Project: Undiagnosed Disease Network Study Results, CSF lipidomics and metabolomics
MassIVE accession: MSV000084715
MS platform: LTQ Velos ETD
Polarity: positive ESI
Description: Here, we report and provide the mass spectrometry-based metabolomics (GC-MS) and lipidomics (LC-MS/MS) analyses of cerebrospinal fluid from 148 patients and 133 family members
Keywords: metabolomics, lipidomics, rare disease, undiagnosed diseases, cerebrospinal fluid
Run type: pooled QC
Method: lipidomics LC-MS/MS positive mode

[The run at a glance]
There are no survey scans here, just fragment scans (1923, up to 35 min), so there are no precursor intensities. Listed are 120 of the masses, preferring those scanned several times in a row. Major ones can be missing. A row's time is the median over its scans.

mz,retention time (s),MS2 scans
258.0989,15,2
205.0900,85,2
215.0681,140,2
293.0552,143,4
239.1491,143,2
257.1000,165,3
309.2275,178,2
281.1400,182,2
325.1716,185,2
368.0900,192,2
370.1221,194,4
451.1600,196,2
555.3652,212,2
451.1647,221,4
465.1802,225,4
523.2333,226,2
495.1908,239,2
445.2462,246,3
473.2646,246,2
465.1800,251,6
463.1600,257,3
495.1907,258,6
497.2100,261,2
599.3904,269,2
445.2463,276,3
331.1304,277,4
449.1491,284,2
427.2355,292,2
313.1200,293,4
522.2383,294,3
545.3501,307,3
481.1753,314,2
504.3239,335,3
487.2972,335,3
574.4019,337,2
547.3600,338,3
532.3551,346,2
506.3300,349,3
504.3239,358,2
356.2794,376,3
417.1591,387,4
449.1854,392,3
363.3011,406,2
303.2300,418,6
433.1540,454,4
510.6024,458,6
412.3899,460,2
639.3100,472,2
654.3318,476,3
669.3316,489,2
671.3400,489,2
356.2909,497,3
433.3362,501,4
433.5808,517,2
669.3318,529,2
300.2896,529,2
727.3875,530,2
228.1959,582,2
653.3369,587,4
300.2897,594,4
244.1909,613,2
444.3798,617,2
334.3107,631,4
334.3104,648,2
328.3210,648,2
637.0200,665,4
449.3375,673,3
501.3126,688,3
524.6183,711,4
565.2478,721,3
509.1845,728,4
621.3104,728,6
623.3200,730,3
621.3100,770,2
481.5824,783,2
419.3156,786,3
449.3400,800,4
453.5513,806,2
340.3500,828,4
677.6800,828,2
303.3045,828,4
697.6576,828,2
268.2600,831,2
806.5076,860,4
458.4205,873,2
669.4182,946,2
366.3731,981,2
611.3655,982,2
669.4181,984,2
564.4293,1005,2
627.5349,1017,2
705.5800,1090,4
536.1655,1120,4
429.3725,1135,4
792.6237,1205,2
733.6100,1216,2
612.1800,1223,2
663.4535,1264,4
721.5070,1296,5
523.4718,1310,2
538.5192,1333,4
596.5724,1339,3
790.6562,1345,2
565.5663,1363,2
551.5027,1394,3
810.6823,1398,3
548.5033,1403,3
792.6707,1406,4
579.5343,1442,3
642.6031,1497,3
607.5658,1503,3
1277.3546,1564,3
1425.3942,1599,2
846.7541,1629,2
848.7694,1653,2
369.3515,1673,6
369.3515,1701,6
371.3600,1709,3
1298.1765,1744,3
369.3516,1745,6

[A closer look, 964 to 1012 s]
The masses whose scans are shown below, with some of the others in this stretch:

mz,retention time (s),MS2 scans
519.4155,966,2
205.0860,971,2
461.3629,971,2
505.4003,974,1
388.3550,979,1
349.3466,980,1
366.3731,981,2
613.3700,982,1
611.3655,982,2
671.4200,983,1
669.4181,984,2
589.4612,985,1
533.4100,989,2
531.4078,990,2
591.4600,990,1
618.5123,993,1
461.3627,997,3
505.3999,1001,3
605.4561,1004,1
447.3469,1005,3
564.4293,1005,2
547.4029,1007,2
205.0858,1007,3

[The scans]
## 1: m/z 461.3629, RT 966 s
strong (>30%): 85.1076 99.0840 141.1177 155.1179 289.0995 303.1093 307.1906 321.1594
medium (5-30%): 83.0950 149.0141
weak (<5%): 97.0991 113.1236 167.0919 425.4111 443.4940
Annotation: Ion formula C29H49O4+; adduct and structure open. A better scan would help confirm this. Some main peaks are unassigned, so the spectrum may be mixed.

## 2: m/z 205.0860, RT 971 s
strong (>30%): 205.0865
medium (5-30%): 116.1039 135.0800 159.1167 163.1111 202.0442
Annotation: Tentative composition C12H13O3+. A better scan would help confirm this.

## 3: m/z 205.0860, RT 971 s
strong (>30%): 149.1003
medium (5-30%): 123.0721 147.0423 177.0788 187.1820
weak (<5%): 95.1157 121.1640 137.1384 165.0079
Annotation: Tentative composition C12H13O3+. Some main peaks are unassigned, so the spectrum may be mixed.

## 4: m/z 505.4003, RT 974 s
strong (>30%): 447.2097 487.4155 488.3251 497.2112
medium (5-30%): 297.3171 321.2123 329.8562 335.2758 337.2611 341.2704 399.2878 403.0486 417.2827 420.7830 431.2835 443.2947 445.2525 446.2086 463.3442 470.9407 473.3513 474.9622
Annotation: Tentative composition C30H53N2O4+. A better scan would help confirm this. Some main peaks are unassigned, so the spectrum may be mixed.

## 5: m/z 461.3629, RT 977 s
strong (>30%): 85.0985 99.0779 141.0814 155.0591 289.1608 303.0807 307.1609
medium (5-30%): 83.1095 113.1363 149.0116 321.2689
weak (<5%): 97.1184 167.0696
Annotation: Ion formula C29H49O4+; adduct and structure open. A better scan would help confirm this. Some main peaks are unassigned, so the spectrum may be mixed.

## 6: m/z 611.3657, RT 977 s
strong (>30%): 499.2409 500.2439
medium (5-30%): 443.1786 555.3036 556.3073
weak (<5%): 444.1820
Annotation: Tentative composition C40H52O3P+. Confidence 0.66.
Assigned peaks: 555.3036 = C36H44O3P+ (loss of C4H8); 499.2409 = C32H36O3P+; 443.1786 = C28H28O3P+
Structure candidates for C40H51O3P [M+H]+, most likely first: 10% CC(C)(C)c1ccc(OP(Oc2ccc(-c3ccccc3)cc2)Oc2ccc(C(C)(C)C)cc2C(C)(C)C)c(C(C)(C)C)c1 (in silico); 90% other

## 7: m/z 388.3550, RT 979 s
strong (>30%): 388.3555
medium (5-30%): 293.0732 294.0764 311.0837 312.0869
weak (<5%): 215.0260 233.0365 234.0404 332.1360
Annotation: Tentative composition C24H47NNaO+. This ion alone may not settle the call.

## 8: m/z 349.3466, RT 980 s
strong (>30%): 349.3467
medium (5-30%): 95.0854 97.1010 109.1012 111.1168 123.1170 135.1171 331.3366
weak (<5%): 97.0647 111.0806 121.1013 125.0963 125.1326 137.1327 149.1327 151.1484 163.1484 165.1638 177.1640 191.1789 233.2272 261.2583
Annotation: Probably FA 24:1, C24H46O2, as [M+H-H2O]+. Confidence 0.82.
Assigned peaks: 349.3467 = C24H45O+ precursor; 331.3366 = C24H43+ (loss of H2O); 261.2583 = C19H33+ (loss of C5H12O); 233.2272 = C17H29+; 191.1789 = C14H23+; 177.1640 = C13H21+; 165.1638 = C12H21+; 163.1484 = C12H19+; 151.1484 = C11H19+; 149.1327 = C11H17+; 137.1327 = C10H17+; 135.1171 = C10H15+; 125.1326 = C9H17+; 125.0963 = C8H13O+; 123.1170 = C9H15+; 121.1013 = C9H13+; 111.1168 = C8H15+; 111.0806 = C7H11O+; 109.1012 = C8H13+; 97.1010 = C7H13+; 97.0647 = C6H9O+; 95.0854 = C7H11+

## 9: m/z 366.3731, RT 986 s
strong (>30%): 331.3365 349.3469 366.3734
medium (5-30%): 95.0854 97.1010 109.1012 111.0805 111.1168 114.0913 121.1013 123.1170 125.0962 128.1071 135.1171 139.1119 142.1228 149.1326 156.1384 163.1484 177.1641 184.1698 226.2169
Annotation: Likely formula C24H47NO ([M+H]+, ion C24H48NO+). Confidence 0.98.
Assigned peaks: 366.3734 = C24H48NO+ precursor; 349.3469 = C24H45O+ (loss of NH3); 331.3365 = C24H43+ (loss of H2O + NH3); 226.2169 = C14H28NO+; 184.1698 = C11H22NO+; 177.1641 = C13H21+; 163.1484 = C12H19+; 156.1384 = C9H18NO+; 149.1326 = C11H17+; 142.1228 = C8H16NO+; 139.1119 = C9H15O+; 135.1171 = C10H15+; 128.1071 = C7H14NO+; 125.0962 = C8H13O+; 123.1170 = C9H15+; 121.1013 = C9H13+; 114.0913 = C6H12NO+; 111.1168 = C8H15+; 111.0805 = C7H11O+; 109.1012 = C8H13+; 97.1010 = C7H13+; 95.0854 = C7H11+

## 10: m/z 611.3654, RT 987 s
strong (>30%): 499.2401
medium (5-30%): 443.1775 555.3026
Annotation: Tentative composition C40H52O3P+. Confidence 0.66. Class: Benzene and substituted derivatives.
Assigned peaks: 555.3026 = C36H44O3P+ (loss of C4H8); 499.2401 = C32H36O3P+; 443.1775 = C28H28O3P+
Structure candidates for C40H51O3P [M+H]+, most likely first: 10% CC(C)(C)c1ccc(OP(Oc2ccc(-c3ccccc3)cc2)Oc2ccc(C(C)(C)C)cc2C(C)(C)C)c(C(C)(C)C)c1 (in silico); 90% other

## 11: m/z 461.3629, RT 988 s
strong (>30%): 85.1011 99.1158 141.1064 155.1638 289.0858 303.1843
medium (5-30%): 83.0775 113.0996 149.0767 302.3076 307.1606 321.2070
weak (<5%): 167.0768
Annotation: Tentative composition C29H49O4+. A better scan would help confirm this. Some main peaks are unassigned, so the spectrum may be mixed.

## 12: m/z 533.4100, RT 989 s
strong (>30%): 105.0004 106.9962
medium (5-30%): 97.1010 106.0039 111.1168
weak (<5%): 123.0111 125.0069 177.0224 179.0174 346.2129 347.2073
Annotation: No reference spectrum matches. Formula: undetermined. Low-mass fragments fit 111.1168 C8H15+, 97.1010 C7H13+.

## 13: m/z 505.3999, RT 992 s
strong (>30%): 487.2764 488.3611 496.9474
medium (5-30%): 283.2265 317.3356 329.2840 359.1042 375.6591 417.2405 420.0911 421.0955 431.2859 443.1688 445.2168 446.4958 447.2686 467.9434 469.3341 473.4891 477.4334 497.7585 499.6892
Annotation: Tentative composition C30H53N2O4+. A better scan would help confirm this. Some main peaks are unassigned, so the spectrum may be mixed.

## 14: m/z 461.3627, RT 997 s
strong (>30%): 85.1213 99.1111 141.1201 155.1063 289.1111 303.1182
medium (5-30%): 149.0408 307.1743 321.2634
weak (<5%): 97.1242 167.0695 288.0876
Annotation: Tentative composition C29H49O4+. A better scan would help confirm this. Some main peaks are unassigned, so the spectrum may be mixed.

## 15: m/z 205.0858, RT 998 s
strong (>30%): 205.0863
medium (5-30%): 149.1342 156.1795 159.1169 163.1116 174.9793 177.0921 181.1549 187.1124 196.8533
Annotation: Tentative composition C12H13O3+. A better scan would help confirm this.

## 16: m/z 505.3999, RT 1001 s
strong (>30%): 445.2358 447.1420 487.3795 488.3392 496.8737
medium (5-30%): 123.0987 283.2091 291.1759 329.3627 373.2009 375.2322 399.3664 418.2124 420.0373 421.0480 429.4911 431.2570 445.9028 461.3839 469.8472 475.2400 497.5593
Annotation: Tentative composition C30H53N2O4+. A better scan would help confirm this. Some main peaks are unassigned, so the spectrum may be mixed.

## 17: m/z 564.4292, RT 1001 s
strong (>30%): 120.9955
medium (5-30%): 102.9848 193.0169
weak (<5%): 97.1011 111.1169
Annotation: Ion formula C30H62NO6S+; adduct and structure open. Confidence 0.92.
Assigned peaks: 193.0169 = C6H9O5S+; 120.9955 = C3H5O3S+; 102.9848 = C3H3O2S+

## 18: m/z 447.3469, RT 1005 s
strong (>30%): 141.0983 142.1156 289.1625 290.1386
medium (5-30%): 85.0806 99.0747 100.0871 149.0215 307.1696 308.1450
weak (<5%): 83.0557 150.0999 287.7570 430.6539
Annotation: Tentative composition C28H47O4+. A better scan would help confirm this. Some main peaks are unassigned, so the spectrum may be mixed.

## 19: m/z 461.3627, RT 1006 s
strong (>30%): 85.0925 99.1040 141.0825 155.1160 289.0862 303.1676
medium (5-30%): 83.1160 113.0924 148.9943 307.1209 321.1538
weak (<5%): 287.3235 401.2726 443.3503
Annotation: Tentative composition C29H49O4+. A better scan would help confirm this. Some main peaks are unassigned, so the spectrum may be mixed.

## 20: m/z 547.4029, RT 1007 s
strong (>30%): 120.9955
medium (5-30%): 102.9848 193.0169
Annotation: Tentative composition C30H59O6S+. Confidence 0.88.
Assigned peaks: 193.0169 = C6H9O5S+; 120.9955 = C3H5O3S+; 102.9848 = C3H3O2S+

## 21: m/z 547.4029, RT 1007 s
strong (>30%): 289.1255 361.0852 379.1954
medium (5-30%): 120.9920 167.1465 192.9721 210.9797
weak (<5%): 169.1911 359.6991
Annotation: Tentative composition C30H59O6S+. A better scan would help confirm this. Some main peaks are unassigned, so the spectrum may be mixed.

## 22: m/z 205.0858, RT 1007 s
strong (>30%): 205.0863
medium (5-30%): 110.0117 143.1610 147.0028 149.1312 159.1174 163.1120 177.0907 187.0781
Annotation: Tentative composition C12H13O3+.

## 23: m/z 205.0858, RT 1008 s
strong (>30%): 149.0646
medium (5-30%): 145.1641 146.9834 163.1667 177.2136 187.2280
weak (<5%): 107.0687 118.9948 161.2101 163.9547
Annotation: Tentative composition C12H13O3+. A better scan would help confirm this. Some main peaks are unassigned, so the spectrum may be mixed.

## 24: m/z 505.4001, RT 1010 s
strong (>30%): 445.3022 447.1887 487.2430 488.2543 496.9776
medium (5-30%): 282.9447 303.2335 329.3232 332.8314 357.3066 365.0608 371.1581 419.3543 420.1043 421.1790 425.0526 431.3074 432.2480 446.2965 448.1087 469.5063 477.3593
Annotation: Tentative composition C30H53N2O4+. A better scan would help confirm this. Some main peaks are unassigned, so the spectrum may be mixed.

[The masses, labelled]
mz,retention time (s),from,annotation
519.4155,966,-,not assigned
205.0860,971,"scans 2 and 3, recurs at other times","tentatively C12H13O3+ (perhaps background, or a peak's tail)"
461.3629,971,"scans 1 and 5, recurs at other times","probably C29H49O4+ (the spectrum may be mixed) (perhaps background, or a peak's tail)"
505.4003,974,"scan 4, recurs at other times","tentatively C30H53N2O4+ (the spectrum may be mixed) (perhaps background, or a peak's tail)"
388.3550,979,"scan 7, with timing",probably [M+Na]+ of the molecule that gives 366.3731 (C24H47NO)
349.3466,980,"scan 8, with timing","likely FA 24:1, C24H46O2 [M+H-H2O]+, though it may just be [M+H-NH3]+ of the molecule that gives 366.3731 (C24H47NO)"
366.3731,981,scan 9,probably C24H47NO [M+H]+
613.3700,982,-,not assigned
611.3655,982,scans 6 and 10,tentatively C40H52O3P+
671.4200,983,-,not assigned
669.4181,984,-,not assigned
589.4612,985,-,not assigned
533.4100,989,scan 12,not assigned
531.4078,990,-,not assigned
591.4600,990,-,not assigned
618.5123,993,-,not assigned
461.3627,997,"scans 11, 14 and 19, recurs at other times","tentatively C29H49O4+ (the spectrum may be mixed) (perhaps background, or a peak's tail)"
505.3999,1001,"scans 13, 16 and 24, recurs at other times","tentatively C30H53N2O4+ (the spectrum may be mixed) (perhaps background, or a peak's tail)"
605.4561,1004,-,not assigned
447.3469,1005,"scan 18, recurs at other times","tentatively C28H47O4+ (the spectrum may be mixed) (perhaps background, or a peak's tail)"
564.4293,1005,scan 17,C30H62NO6S+
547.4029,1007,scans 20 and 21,tentatively C30H59O6S+
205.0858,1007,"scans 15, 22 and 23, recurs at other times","tentatively C12H13O3+ (perhaps background, or a peak's tail)"

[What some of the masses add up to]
- At 981 s, 2 masses probably come from one molecule, C24H47NO: 366.3731 [M+H]+ and 388.3550 [M+Na]+.